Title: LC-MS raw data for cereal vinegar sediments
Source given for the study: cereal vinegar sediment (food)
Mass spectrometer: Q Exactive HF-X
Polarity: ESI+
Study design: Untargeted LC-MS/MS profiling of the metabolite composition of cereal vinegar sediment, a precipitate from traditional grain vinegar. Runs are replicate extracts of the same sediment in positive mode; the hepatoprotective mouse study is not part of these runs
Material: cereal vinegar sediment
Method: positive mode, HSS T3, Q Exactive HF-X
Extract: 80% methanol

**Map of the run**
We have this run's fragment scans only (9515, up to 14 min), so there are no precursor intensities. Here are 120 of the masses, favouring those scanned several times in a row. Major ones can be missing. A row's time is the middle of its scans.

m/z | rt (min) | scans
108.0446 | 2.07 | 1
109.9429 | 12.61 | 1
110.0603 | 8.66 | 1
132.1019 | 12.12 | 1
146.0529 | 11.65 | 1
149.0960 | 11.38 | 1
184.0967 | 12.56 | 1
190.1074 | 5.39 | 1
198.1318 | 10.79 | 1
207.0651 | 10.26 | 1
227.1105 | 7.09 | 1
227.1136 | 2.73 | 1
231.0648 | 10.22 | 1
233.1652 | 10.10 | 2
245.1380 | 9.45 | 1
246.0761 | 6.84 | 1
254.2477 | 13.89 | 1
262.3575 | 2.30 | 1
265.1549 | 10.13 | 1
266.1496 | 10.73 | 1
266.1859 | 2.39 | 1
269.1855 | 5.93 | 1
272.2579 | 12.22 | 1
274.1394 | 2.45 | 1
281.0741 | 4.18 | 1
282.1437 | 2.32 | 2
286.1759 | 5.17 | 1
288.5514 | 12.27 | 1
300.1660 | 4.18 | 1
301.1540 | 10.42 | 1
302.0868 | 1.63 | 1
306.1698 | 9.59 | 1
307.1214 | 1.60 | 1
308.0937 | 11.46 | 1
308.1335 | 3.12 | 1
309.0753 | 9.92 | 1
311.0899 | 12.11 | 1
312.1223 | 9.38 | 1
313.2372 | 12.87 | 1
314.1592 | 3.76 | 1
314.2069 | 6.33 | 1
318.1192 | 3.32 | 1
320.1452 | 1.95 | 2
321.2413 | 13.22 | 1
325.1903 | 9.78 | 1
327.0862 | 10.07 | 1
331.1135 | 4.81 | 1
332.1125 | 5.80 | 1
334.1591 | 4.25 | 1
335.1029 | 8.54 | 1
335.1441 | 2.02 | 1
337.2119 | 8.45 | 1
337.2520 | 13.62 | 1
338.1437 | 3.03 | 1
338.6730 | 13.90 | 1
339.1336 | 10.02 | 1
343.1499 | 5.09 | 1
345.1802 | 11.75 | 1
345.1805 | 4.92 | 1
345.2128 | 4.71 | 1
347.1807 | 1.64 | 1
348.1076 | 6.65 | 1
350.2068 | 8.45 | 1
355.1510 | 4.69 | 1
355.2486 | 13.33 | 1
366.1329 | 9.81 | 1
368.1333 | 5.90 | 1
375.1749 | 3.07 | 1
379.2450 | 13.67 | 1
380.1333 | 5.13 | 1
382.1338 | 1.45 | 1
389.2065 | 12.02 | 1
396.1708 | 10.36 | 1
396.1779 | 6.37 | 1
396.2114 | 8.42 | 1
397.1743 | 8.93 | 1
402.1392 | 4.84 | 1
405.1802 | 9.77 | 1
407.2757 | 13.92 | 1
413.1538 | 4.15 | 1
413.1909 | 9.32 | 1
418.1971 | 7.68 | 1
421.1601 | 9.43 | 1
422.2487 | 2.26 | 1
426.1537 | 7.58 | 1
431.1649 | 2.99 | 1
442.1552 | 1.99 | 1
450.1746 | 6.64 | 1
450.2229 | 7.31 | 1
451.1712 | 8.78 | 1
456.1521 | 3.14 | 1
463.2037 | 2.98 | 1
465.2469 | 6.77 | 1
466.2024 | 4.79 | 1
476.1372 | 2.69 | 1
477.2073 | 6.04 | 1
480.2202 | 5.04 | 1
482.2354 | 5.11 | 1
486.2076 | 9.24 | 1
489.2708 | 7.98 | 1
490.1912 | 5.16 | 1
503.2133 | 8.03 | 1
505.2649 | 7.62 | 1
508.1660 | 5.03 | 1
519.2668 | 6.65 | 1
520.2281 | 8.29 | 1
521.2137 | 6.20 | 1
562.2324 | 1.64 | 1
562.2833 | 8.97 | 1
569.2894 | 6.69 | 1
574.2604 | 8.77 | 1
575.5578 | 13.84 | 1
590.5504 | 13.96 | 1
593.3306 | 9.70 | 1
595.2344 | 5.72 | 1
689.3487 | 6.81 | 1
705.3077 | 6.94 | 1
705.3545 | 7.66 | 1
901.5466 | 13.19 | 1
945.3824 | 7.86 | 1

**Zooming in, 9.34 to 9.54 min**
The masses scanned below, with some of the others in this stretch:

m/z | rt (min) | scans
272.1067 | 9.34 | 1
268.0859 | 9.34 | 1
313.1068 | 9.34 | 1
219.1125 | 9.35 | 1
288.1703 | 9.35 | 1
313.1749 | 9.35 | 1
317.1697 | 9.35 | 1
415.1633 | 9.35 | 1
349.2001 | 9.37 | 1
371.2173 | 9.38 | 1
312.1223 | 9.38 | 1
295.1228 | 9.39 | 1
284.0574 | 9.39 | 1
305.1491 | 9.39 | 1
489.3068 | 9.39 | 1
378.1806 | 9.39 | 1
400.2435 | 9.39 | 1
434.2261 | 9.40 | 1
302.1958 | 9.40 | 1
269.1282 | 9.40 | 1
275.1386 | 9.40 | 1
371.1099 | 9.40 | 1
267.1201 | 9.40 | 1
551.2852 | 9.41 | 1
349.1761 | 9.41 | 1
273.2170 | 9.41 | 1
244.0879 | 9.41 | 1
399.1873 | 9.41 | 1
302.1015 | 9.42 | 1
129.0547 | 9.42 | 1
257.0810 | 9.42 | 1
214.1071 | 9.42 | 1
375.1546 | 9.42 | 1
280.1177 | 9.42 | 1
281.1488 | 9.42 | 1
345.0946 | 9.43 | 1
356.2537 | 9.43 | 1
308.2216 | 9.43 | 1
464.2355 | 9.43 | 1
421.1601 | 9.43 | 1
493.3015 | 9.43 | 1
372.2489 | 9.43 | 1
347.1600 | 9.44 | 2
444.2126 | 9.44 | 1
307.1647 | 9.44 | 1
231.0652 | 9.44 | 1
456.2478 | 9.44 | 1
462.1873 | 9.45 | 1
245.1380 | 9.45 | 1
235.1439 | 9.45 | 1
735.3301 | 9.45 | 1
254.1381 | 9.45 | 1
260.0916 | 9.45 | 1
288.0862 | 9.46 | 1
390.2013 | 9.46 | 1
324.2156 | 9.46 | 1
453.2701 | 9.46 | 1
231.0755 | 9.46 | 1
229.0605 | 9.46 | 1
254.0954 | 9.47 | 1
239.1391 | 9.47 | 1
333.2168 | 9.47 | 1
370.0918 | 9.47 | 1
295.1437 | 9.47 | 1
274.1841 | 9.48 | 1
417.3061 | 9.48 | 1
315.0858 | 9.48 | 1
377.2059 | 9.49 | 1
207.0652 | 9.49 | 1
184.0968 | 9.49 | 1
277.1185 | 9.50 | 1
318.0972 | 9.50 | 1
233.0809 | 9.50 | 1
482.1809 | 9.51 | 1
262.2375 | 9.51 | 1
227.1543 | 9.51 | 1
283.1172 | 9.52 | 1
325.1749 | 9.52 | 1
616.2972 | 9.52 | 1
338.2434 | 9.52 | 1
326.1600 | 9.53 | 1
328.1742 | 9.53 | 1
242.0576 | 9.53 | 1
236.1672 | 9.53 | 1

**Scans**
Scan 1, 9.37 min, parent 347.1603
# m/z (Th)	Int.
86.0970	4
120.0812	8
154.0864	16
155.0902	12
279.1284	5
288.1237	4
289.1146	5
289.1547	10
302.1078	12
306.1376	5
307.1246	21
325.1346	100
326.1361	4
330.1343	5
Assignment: Ion formula C18H23N2O5+; adduct and structure open. A better scan would help confirm this. Much of the strong signal is not assigned to this ion.

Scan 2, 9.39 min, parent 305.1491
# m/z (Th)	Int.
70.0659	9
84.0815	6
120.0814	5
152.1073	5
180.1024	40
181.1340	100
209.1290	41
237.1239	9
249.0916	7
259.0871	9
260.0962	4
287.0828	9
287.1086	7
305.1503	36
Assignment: Likely formula C16H20N2O4 ([M+H]+, ion C16H21N2O4+).
Peak formulas, by exact mass: m/z 305.1503 C16H21N2O4+ precursor | m/z 237.1239 C12H17N2O3+ loss of C4H4O | m/z 209.1290 C11H17N2O2+ loss of C5H4O2 | m/z 181.1340 C10H17N2O+ | m/z 180.1024 C10H14NO2+ | m/z 152.1073 C9H14NO+ | m/z 120.0814 C8H10N+ | m/z 84.0815 C5H10N+ | m/z 70.0659 C4H8N+

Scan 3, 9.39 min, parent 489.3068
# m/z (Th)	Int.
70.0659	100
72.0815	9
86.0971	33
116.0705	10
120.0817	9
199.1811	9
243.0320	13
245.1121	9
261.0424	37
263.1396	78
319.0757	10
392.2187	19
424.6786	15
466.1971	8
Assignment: Likely formula C26H40N4O5 ([M+H]+, ion C26H41N4O5+).
Candidates for C26H40N4O5 [M+H]+, with the chance of each: CCC(C)C(NC(=O)C(N)CC(C)C)C(=O)N1CCCC1C(=O)NC(Cc1ccccc1)C(=O)O (in silico), p=0.07 | CC(C)CC(N)C(=O)NC(CC(C)C)C(=O)N1CCCC1C(=O)NC(Cc1ccccc1)C(=O)O (in silico), p=0.05 | CCC(C)C(N)C(=O)NC(C(=O)N1CCCC1C(=O)NC(Cc1ccccc1)C(=O)O)C(C)CC (in silico), p=0.04 | CCC(C)C(N)C(=O)NC(CC(C)C)C(=O)N1CCCC1C(=O)NC(Cc1ccccc1)C(=O)O (in silico), p=0.03 | none of these, p=0.81
Peak formulas, by exact mass: m/z 392.2187 C20H30N3O5+ loss of C6H11N | m/z 263.1396 C14H19N2O3+ | m/z 199.1811 C11H23N2O+ | m/z 120.0817 C8H10N+ | m/z 116.0705 C5H10NO2+ | m/z 86.0971 C5H12N+ | m/z 72.0815 C4H10N+ | m/z 70.0659 C4H8N+

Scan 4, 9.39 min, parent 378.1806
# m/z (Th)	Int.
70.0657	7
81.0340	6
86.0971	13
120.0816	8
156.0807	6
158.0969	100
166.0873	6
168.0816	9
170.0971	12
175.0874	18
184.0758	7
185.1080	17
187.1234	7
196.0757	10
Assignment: Likely formula C22H23N3O3 ([M+H]+, ion C22H24N3O3+).
Peak formulas, by exact mass: m/z 196.0757 C13H10NO+ | m/z 187.1234 C12H15N2+ | m/z 185.1080 C12H13N2+ | m/z 184.0758 C12H10NO+ | m/z 175.0874 C10H11N2O+ | m/z 170.0971 C12H12N+ | m/z 168.0816 C12H10N+ | m/z 166.0873 C9H12NO2+ | m/z 158.0969 C11H12N+ | m/z 156.0807 C11H10N+ | m/z 120.0816 C8H10N+ | m/z 86.0971 C5H12N+ | m/z 81.0340 C5H5O+ | m/z 70.0657 C4H8N+

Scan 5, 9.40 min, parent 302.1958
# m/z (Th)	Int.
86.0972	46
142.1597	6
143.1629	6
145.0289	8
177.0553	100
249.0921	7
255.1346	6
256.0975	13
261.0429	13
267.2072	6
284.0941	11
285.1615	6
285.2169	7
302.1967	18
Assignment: Best ion formula, uncertain: C15H28NO5+. The call may need more than this one scan. Much of the strong signal is not assigned to this ion.

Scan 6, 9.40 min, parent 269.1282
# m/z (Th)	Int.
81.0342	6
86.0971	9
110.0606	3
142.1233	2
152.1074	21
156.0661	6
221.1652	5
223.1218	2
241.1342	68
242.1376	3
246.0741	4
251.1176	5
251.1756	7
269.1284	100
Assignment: Likely formula C16H16N2O2 ([M+H]+, ion C16H17N2O2+).
Candidates for C16H16N2O2 [M+H]+, with the chance of each: 1-butyl-9H-pyrido[3,4-b]indole-3-carboxylic acid, CCCCc1nc(C(=O)O)cc2c1[nH]c1ccccc12, p=0.10 | none of these, p=0.90
Peak formulas, by exact mass: m/z 269.1284 C16H17N2O2+ precursor | m/z 241.1342 C15H17N2O+ loss of CO | m/z 81.0342 C5H5O+

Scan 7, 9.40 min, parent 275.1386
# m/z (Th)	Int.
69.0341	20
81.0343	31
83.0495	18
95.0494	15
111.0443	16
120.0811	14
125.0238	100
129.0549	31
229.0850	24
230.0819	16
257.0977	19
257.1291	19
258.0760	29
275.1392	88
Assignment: Likely formula C15H18N2O3 ([M+H]+, ion C15H19N2O3+).
Peak formulas, by exact mass: m/z 275.1392 C15H19N2O3+ precursor | m/z 257.1291 C15H17N2O2+ loss of H2O | m/z 230.0819 C13H12NO3+ loss of C2H7N | m/z 129.0549 C6H9O3+ | m/z 125.0238 C6H5O3+ | m/z 120.0811 C8H10N+ | m/z 111.0443 C6H7O2+ | m/z 95.0494 C6H7O+ | m/z 83.0495 C5H7O+ | m/z 81.0343 C5H5O+ | m/z 69.0341 C4H5O+

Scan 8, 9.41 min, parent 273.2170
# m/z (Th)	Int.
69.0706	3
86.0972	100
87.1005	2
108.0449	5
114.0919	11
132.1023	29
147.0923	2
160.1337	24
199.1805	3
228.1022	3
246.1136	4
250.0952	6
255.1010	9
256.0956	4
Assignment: Likely formula C14H28N2O3 ([M+H]+, ion C14H29N2O3+).
Peak formulas, by exact mass: m/z 160.1337 C8H18NO2+ | m/z 132.1023 C6H14NO2+ | m/z 114.0919 C6H12NO+ | m/z 108.0449 C6H6NO+ | m/z 86.0972 C5H12N+

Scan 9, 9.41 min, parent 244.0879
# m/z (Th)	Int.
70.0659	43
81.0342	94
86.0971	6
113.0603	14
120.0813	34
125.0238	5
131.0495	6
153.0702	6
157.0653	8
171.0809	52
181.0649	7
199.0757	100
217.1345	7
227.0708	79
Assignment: No formula scored well. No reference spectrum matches.

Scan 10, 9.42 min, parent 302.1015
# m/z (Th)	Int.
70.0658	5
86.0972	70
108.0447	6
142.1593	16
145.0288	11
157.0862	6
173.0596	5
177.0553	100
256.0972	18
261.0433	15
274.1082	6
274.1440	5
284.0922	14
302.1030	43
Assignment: Best ion formula, uncertain: C16H16NO5+.
Peak formulas, by exact mass: m/z 302.1030 C16H16NO5+ precursor | m/z 284.0922 C16H14NO4+ loss of H2O | m/z 274.1082 C15H16NO4+ loss of CO | m/z 256.0972 C15H14NO3+ loss of CH2O2 | m/z 177.0553 C10H9O3+ | m/z 173.0596 C11H9O2+ | m/z 145.0288 C9H5O2+ | m/z 108.0447 C6H6NO+ | m/z 70.0658 C4H8N+

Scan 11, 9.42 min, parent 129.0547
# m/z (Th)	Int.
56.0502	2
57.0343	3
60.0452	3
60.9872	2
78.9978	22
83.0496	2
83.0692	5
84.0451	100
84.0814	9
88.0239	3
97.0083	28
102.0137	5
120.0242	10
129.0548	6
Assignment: Best ion formula, uncertain: C6H9O3+. Much of the strong signal is not assigned to this ion.

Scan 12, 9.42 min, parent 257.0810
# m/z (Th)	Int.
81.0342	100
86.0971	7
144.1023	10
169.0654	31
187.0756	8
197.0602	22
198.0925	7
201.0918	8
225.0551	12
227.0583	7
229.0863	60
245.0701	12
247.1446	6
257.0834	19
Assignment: Ion formula C15H13O4+; adduct and structure open.
Peak formulas, by exact mass: m/z 257.0834 C15H13O4+ precursor | m/z 229.0863 C14H13O3+ loss of CO | m/z 225.0551 C14H9O3+ loss of CH4O | m/z 201.0918 C13H13O2+ loss of C2O2 | m/z 197.0602 C13H9O2+ loss of C2H4O2 | m/z 187.0756 C12H11O2+ loss of C3H2O2 | m/z 169.0654 C12H9O+ loss of C3H4O3 | m/z 81.0342 C5H5O+

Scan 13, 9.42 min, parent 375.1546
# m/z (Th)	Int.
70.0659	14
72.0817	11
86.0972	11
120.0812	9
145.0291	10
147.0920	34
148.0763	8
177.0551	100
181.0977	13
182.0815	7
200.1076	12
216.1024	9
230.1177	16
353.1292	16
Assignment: Likely formula C19H22N2O6 ([M+H]+, ion C19H23N2O6+).
Peak formulas, by exact mass: m/z 230.1177 C14H16NO2+ | m/z 216.1024 C13H14NO2+ | m/z 200.1076 C13H14NO+ | m/z 182.0815 C9H12NO3+ | m/z 181.0977 C9H13N2O2+ | m/z 177.0551 C10H9O3+ | m/z 148.0763 C9H10NO+ | m/z 147.0920 C9H11N2+ | m/z 145.0291 C9H5O2+ | m/z 120.0812 C8H10N+ | m/z 86.0972 C5H12N+ | m/z 72.0817 C4H10N+ | m/z 70.0659 C4H8N+

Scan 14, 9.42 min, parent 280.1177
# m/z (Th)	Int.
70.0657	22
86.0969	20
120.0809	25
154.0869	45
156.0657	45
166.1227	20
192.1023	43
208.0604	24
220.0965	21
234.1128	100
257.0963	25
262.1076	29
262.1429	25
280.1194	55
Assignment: Likely formula C14H17NO5 ([M+H]+, ion C14H18NO5+).
Peak formulas, by exact mass: m/z 280.1194 C14H18NO5+ precursor | m/z 262.1076 C14H16NO4+ loss of H2O | m/z 234.1128 C13H16NO3+ loss of CH2O2 | m/z 192.1023 C11H14NO2+ loss of C3H4O3 | m/z 166.1227 C10H16NO+ | m/z 156.0657 C7H10NO3+ | m/z 154.0869 C8H12NO2+ | m/z 120.0809 C8H10N+ | m/z 86.0969 C5H12N+ | m/z 70.0657 C4H8N+

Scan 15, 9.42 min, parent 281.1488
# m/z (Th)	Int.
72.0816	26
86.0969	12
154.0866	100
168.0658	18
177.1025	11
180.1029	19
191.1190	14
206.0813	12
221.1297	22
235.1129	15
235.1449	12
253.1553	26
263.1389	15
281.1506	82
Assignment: Ion formula C14H21N2O4+; adduct and structure open. Possibly formed in the source.
Peak formulas, by exact mass: m/z 281.1506 C14H21N2O4+ precursor | m/z 253.1553 C13H21N2O3+ loss of CO | m/z 235.1449 C13H19N2O2+ loss of CH2O2 | m/z 221.1297 C12H17N2O2+ loss of C2H4O2 | m/z 206.0813 C11H12NO3+ loss of C3H9NO | m/z 191.1190 C11H15N2O+ loss of C3H6O3 | m/z 180.1029 C10H14NO2+ | m/z 177.1025 C10H13N2O+ | m/z 168.0658 C8H10NO3+ | m/z 154.0866 C8H12NO2+ | m/z 86.0969 C5H12N+ | m/z 72.0816 C4H10N+

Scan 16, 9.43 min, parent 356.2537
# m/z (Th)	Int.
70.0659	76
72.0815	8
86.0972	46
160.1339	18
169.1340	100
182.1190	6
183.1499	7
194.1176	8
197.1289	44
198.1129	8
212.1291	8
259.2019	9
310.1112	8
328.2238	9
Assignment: Likely formula C18H33N3O4 ([M+H]+, ion C18H34N3O4+).
Peak formulas, by exact mass: m/z 328.2238 C16H30N3O4+ loss of C2H4 | m/z 259.2019 C13H27N2O3+ loss of C5H7NO | m/z 212.1291 C11H18NO3+ | m/z 198.1129 C10H16NO3+ | m/z 197.1289 C10H17N2O2+ | m/z 194.1176 C11H16NO2+ | m/z 183.1499 C10H19N2O+ | m/z 182.1190 C10H16NO2+ | m/z 169.1340 C9H17N2O+ | m/z 160.1339 C8H18NO2+ | m/z 86.0972 C5H12N+ | m/z 72.0815 C4H10N+ | m/z 70.0659 C4H8N+

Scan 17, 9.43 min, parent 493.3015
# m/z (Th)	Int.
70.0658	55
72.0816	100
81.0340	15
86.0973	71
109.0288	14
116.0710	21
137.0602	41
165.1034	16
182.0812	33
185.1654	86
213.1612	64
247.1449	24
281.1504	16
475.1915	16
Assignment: Likely formula C25H40N4O6 ([M+H]+, ion C25H41N4O6+).
Candidates for C25H40N4O6 [M+H]+, with the chance of each: CC(C)CC(NC(=O)C(N)C(C)C)C(=O)NC(C(=O)NC(Cc1ccc(O)cc1)C(=O)O)C(C)C (in silico), p=0.05 | CC(C)CC(N)C(=O)NC(C(=O)NC(C(=O)NC(Cc1ccc(O)cc1)C(=O)O)C(C)C)C(C)C (in silico), p=0.04 | CCC(C)C(NC(=O)C(N)C(C)C)C(=O)NC(C(=O)NC(Cc1ccc(O)cc1)C(=O)O)C(C)C (in silico), p=0.03 | none of these, p=0.88
Peak formulas, by exact mass: m/z 281.1504 C14H21N2O4+ | m/z 247.1449 C14H19N2O2+ | m/z 213.1612 C11H21N2O2+ | m/z 185.1654 C10H21N2O+ | m/z 182.0812 C9H12NO3+ | m/z 165.1034 C9H13N2O+ | m/z 137.0602 C8H9O2+ | m/z 116.0710 C5H10NO2+ | m/z 109.0288 C6H5O2+ | m/z 86.0973 C5H12N+ | m/z 81.0340 C5H5O+ | m/z 72.0816 C4H10N+ | m/z 70.0658 C4H8N+

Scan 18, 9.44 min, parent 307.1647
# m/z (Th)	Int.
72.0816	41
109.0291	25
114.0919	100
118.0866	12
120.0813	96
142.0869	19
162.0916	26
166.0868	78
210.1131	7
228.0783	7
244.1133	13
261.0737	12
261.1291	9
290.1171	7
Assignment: Likely formula C16H22N2O4 ([M+H]+, ion C16H23N2O4+).
Peak formulas, by exact mass: m/z 210.1131 C11H16NO3+ loss of C5H7NO | m/z 166.0868 C9H12NO2+ | m/z 162.0916 C10H12NO+ | m/z 142.0869 C7H12NO2+ | m/z 120.0813 C8H10N+ | m/z 118.0866 C5H12NO2+ | m/z 114.0919 C6H12NO+ | m/z 109.0291 C6H5O2+ | m/z 72.0816 C4H10N+

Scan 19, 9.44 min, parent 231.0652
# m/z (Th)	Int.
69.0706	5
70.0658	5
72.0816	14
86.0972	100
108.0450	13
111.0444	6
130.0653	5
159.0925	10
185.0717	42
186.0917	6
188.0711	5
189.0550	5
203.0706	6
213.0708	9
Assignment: By mass alone: 111.0444 C6H7O2+, 108.0450 C6H6NO+, 86.0972 C5H12N+, 72.0816 C4H10N+, 70.0658 C4H8N+, 69.0706 C5H9+. Possible markers: 86.0972 (leucine or isoleucine immonium). No formula scored well. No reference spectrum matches.

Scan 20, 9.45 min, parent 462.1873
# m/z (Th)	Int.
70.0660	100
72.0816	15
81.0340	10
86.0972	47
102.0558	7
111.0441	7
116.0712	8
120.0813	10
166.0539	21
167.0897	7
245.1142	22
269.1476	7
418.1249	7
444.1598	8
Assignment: By mass alone: 120.0813 C8H10N+, 116.0712 C5H10NO2+, 102.0558 C4H8NO2+, 86.0972 C5H12N+, 81.0340 C5H5O+, 72.0816 C4H10N+, 70.0660 C4H8N+. Possible markers: 86.0972 (leucine or isoleucine immonium), 70.0660 (proline immonium). Ranked ion formulas (unconfirmed): C22H28N3O8+ 0.37. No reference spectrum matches.

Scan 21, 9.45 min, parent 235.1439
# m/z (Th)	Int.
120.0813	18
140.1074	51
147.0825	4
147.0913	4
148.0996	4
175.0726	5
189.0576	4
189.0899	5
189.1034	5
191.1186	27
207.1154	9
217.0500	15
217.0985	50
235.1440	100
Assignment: Ion formula C13H19N2O2+; adduct and structure open. Possibly formed in the source.
Peak formulas, by exact mass: m/z 235.1440 C13H19N2O2+ precursor | m/z 191.1186 C11H15N2O+ loss of C2H4O | m/z 189.1034 C11H13N2O+ loss of C2H6O | m/z 140.1074 C8H14NO+ loss of C5H5NO | m/z 120.0813 C8H10N+

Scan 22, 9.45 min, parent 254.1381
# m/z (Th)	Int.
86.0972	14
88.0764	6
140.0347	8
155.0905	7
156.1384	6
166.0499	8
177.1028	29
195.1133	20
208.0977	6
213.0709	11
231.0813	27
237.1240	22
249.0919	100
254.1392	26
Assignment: Best ion formula, uncertain: C13H20NO4+. The call may need more than this one scan. Much of the strong signal is not assigned to this ion.

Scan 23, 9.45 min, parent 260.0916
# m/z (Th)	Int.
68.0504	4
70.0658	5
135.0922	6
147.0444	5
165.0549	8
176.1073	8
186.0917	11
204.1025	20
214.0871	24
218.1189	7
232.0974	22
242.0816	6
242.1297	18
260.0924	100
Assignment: Ion formula C14H14NO4+; adduct and structure open.
Peak formulas, by exact mass: m/z 260.0924 C14H14NO4+ precursor | m/z 242.0816 C14H12NO3+ loss of H2O | m/z 232.0974 C13H14NO3+ loss of CO | m/z 214.0871 C13H12NO2+ loss of CH2O2 | m/z 204.1025 C12H14NO2+ loss of C2O2 | m/z 186.0917 C12H12NO+ loss of C2H2O3 | m/z 176.1073 C11H14NO+ loss of C3O3 | m/z 165.0549 C9H9O3+ loss of C5H5NO | m/z 147.0444 C9H7O2+ | m/z 70.0658 C4H8N+ | m/z 68.0504 C4H6N+

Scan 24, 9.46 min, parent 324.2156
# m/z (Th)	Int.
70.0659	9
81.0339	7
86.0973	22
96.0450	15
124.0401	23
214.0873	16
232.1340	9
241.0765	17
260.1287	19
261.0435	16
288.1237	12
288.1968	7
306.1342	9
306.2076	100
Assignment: Likely formula C18H29NO4 ([M+H]+, ion C18H30NO4+).
Peak formulas, by exact mass: m/z 306.2076 C18H28NO3+ loss of H2O | m/z 288.1968 C18H26NO2+ loss of 2 H2O | m/z 124.0401 C6H6NO2+ | m/z 96.0450 C5H6NO+ | m/z 86.0973 C5H12N+ | m/z 81.0339 C5H5O+ | m/z 70.0659 C4H8N+

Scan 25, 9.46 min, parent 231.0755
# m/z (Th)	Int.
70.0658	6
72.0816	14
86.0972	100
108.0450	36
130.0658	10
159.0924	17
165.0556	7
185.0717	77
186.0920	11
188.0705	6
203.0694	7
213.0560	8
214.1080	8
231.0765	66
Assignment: Best ion formula, uncertain: C12H11N2O3+. The call may need more than this one scan.
Peak formulas, by exact mass: m/z 231.0765 C12H11N2O3+ precursor | m/z 188.0705 C11H10NO2+ loss of HNCO | m/z 185.0717 C11H9N2O+ loss of CH2O2 | m/z 165.0556 C9H9O3+ loss of C3H2N2 | m/z 159.0924 C10H11N2+ loss of C2O3 | m/z 130.0658 C9H8N+ | m/z 108.0450 C6H6NO+

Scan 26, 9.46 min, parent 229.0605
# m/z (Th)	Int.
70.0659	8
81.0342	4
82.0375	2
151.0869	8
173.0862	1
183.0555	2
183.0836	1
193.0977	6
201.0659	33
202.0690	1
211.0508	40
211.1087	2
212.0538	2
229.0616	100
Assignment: Likely formula C12H8N2O3 ([M+H]+, ion C12H9N2O3+).
Peak formulas, by exact mass: m/z 229.0616 C12H9N2O3+ precursor | m/z 211.0508 C12H7N2O2+ loss of H2O | m/z 201.0659 C11H9N2O2+ loss of CO | m/z 183.0555 C11H7N2O+ loss of CH2O2 | m/z 81.0342 C5H5O+

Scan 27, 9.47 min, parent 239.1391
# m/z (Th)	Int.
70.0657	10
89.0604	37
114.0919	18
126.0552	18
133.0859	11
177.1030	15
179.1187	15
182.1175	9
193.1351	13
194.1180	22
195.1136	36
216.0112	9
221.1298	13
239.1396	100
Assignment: Ion formula C12H19N2O3+; adduct and structure open.
Peak formulas, by exact mass: m/z 239.1396 C12H19N2O3+ precursor | m/z 221.1298 C12H17N2O2+ loss of H2O | m/z 195.1136 C10H15N2O2+ loss of C2H4O | m/z 194.1180 C11H16NO2+ loss of CH3NO | m/z 193.1351 C11H17N2O+ loss of CH2O2 | m/z 182.1175 C10H16NO2+ loss of C2H3NO | m/z 179.1187 C10H15N2O+ loss of C2H4O2 | m/z 177.1030 C10H13N2O+ loss of C2H6O2 | m/z 126.0552 C6H8NO2+ | m/z 114.0919 C6H12NO+ | m/z 70.0657 C4H8N+

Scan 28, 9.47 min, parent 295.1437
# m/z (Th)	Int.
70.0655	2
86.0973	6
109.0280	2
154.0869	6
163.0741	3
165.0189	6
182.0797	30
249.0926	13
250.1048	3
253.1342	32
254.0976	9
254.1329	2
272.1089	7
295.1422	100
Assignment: Neutral losses: C2H2O to 253.1342. By mass alone: 154.0869 C8H12NO2+, 86.0973 C5H12N+, 70.0655 C4H8N+. Possible markers: 86.0973 (leucine or isoleucine immonium). No formula scored well. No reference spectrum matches.

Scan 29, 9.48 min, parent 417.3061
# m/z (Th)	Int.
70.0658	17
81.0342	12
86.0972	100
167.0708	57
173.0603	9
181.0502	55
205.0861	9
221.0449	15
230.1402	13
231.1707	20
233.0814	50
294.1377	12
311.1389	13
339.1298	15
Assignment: By mass alone: 86.0972 C5H12N+, 81.0342 C5H5O+, 70.0658 C4H8N+. Possible markers: 86.0972 (leucine or isoleucine immonium), 70.0658 (proline immonium). No formula scored well. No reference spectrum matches.

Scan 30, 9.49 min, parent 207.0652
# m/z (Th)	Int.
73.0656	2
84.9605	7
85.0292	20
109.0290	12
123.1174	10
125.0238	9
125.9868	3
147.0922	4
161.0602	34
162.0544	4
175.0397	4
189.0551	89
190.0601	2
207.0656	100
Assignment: Likely formula C11H10O4 ([M+H]+, ion C11H11O4+).
Peak formulas, by exact mass: m/z 207.0656 C11H11O4+ precursor | m/z 189.0551 C11H9O3+ loss of H2O | m/z 175.0397 C10H7O3+ loss of CH4O | m/z 161.0602 C10H9O2+ loss of CH2O2 | m/z 125.0238 C6H5O3+ loss of C5H6O | m/z 109.0290 C6H5O2+ loss of C5H6O2 | m/z 85.0292 C4H5O2+

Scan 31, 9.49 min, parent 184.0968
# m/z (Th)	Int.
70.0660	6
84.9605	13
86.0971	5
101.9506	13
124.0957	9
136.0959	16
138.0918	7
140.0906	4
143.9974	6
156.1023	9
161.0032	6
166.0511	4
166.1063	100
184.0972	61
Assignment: Best ion formula, uncertain: C9H14NO3+. Another ion of the same compound would help confirm this.

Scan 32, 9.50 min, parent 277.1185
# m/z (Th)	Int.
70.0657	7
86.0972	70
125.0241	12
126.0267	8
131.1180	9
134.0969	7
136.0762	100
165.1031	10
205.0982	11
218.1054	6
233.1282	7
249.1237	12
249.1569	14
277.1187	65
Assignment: Likely formula C14H16N2O4 ([M+H]+, ion C14H17N2O4+).
Peak formulas, by exact mass: m/z 277.1187 C14H17N2O4+ precursor | m/z 249.1237 C13H17N2O3+ loss of CO | m/z 205.0982 C11H13N2O2+ loss of C3H4O2 | m/z 165.1031 C9H13N2O+ | m/z 136.0762 C8H10NO+ | m/z 134.0969 C9H12N+ | m/z 125.0241 C6H5O3+ | m/z 86.0972 C5H12N+ | m/z 70.0657 C4H8N+

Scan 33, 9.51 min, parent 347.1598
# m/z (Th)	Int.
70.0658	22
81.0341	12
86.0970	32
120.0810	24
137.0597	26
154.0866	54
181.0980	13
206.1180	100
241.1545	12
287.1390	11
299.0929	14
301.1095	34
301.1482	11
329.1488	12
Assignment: Ion formula C18H23N2O5+; adduct and structure open.
Peak formulas, by exact mass: m/z 301.1095 C17H17O5+ loss of CH6N2 | m/z 206.1180 C12H16NO2+ | m/z 181.0980 C9H13N2O2+ | m/z 154.0866 C8H12NO2+ | m/z 137.0597 C8H9O2+ | m/z 120.0810 C8H10N+ | m/z 86.0970 C5H12N+ | m/z 81.0341 C5H5O+ | m/z 70.0658 C4H8N+

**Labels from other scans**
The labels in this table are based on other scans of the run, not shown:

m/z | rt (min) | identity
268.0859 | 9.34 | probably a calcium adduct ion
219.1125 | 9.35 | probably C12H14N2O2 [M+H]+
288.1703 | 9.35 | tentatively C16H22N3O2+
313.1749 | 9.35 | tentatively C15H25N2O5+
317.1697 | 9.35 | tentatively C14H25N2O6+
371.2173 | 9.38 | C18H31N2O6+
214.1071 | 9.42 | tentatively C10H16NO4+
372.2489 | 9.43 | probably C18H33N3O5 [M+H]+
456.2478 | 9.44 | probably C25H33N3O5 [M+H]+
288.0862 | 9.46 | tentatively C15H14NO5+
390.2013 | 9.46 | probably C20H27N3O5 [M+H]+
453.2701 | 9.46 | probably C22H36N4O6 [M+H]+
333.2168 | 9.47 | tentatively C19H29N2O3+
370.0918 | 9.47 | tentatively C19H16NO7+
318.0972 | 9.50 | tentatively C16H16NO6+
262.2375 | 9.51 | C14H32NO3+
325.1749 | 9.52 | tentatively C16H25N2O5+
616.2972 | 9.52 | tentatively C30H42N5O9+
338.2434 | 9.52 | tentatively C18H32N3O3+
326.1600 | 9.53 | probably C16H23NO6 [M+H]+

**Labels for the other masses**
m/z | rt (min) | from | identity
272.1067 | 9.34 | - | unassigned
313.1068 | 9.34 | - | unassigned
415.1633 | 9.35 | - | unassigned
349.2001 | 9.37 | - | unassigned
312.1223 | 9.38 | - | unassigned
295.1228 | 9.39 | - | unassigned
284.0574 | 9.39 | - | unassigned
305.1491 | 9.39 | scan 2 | probably C16H20N2O4 [M+H]+
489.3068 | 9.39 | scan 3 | probably C26H40N4O5 [M+H]+
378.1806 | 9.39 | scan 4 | probably C22H23N3O3 [M+H]+
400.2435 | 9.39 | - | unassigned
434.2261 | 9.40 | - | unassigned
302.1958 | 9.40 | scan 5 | tentatively C15H28NO5+ (the spectrum may be mixed)
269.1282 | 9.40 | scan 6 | probably C16H16N2O2 [M+H]+
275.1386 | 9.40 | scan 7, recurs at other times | probably C15H18N2O3 [M+H]+ (perhaps background, or a peak's tail)
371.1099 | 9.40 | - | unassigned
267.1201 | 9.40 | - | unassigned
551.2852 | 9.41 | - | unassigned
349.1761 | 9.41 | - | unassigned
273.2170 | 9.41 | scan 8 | probably C14H28N2O3 [M+H]+
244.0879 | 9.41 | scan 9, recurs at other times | unassigned (perhaps background, or a peak's tail)
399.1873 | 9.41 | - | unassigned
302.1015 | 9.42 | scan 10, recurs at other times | tentatively C16H16NO5+ (perhaps background, or a peak's tail)
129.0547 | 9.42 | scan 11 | tentatively C6H9O3+ (the spectrum may be mixed)
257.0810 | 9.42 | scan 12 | C15H13O4+
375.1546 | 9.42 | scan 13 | probably C19H22N2O6 [M+H]+
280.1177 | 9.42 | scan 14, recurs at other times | probably C14H17NO5 [M+H]+ (perhaps background, or a peak's tail)
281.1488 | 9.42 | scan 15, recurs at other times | C14H21N2O4+ (perhaps background, or a peak's tail)
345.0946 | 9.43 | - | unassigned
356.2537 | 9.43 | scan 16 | probably C18H33N3O4 [M+H]+
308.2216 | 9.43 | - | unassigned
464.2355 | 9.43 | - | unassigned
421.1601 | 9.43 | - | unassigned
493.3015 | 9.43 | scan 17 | probably C25H40N4O6 [M+H]+
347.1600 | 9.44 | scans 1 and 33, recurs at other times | probably C18H23N2O5+ (the spectrum may be mixed) (perhaps background, or a peak's tail)
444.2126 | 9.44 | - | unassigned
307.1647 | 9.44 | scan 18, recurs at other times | probably C16H22N2O4 [M+H]+ (perhaps background, or a peak's tail)
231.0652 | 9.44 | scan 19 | unassigned
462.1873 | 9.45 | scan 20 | unassigned
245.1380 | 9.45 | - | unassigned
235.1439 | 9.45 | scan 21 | probably C13H19N2O2+
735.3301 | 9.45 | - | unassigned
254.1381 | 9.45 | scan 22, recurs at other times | tentatively C13H20NO4+ (the spectrum may be mixed) (perhaps background, or a peak's tail)
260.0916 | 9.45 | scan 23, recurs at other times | C14H14NO4+ (perhaps background, or a peak's tail)
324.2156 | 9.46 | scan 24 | probably C18H29NO4 [M+H]+
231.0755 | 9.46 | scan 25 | tentatively C12H11N2O3+
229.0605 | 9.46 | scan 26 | probably C12H8N2O3 [M+H]+
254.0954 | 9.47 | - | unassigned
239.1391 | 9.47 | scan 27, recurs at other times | C12H19N2O3+ (perhaps background, or a peak's tail)
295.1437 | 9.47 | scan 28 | unassigned
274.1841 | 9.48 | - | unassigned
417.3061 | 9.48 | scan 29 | unassigned
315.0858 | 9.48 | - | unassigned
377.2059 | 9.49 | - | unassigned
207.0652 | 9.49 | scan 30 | probably C11H10O4 [M+H]+
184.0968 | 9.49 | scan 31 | tentatively C9H14NO3+
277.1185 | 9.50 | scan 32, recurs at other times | probably C14H16N2O4 [M+H]+ (perhaps background, or a peak's tail)
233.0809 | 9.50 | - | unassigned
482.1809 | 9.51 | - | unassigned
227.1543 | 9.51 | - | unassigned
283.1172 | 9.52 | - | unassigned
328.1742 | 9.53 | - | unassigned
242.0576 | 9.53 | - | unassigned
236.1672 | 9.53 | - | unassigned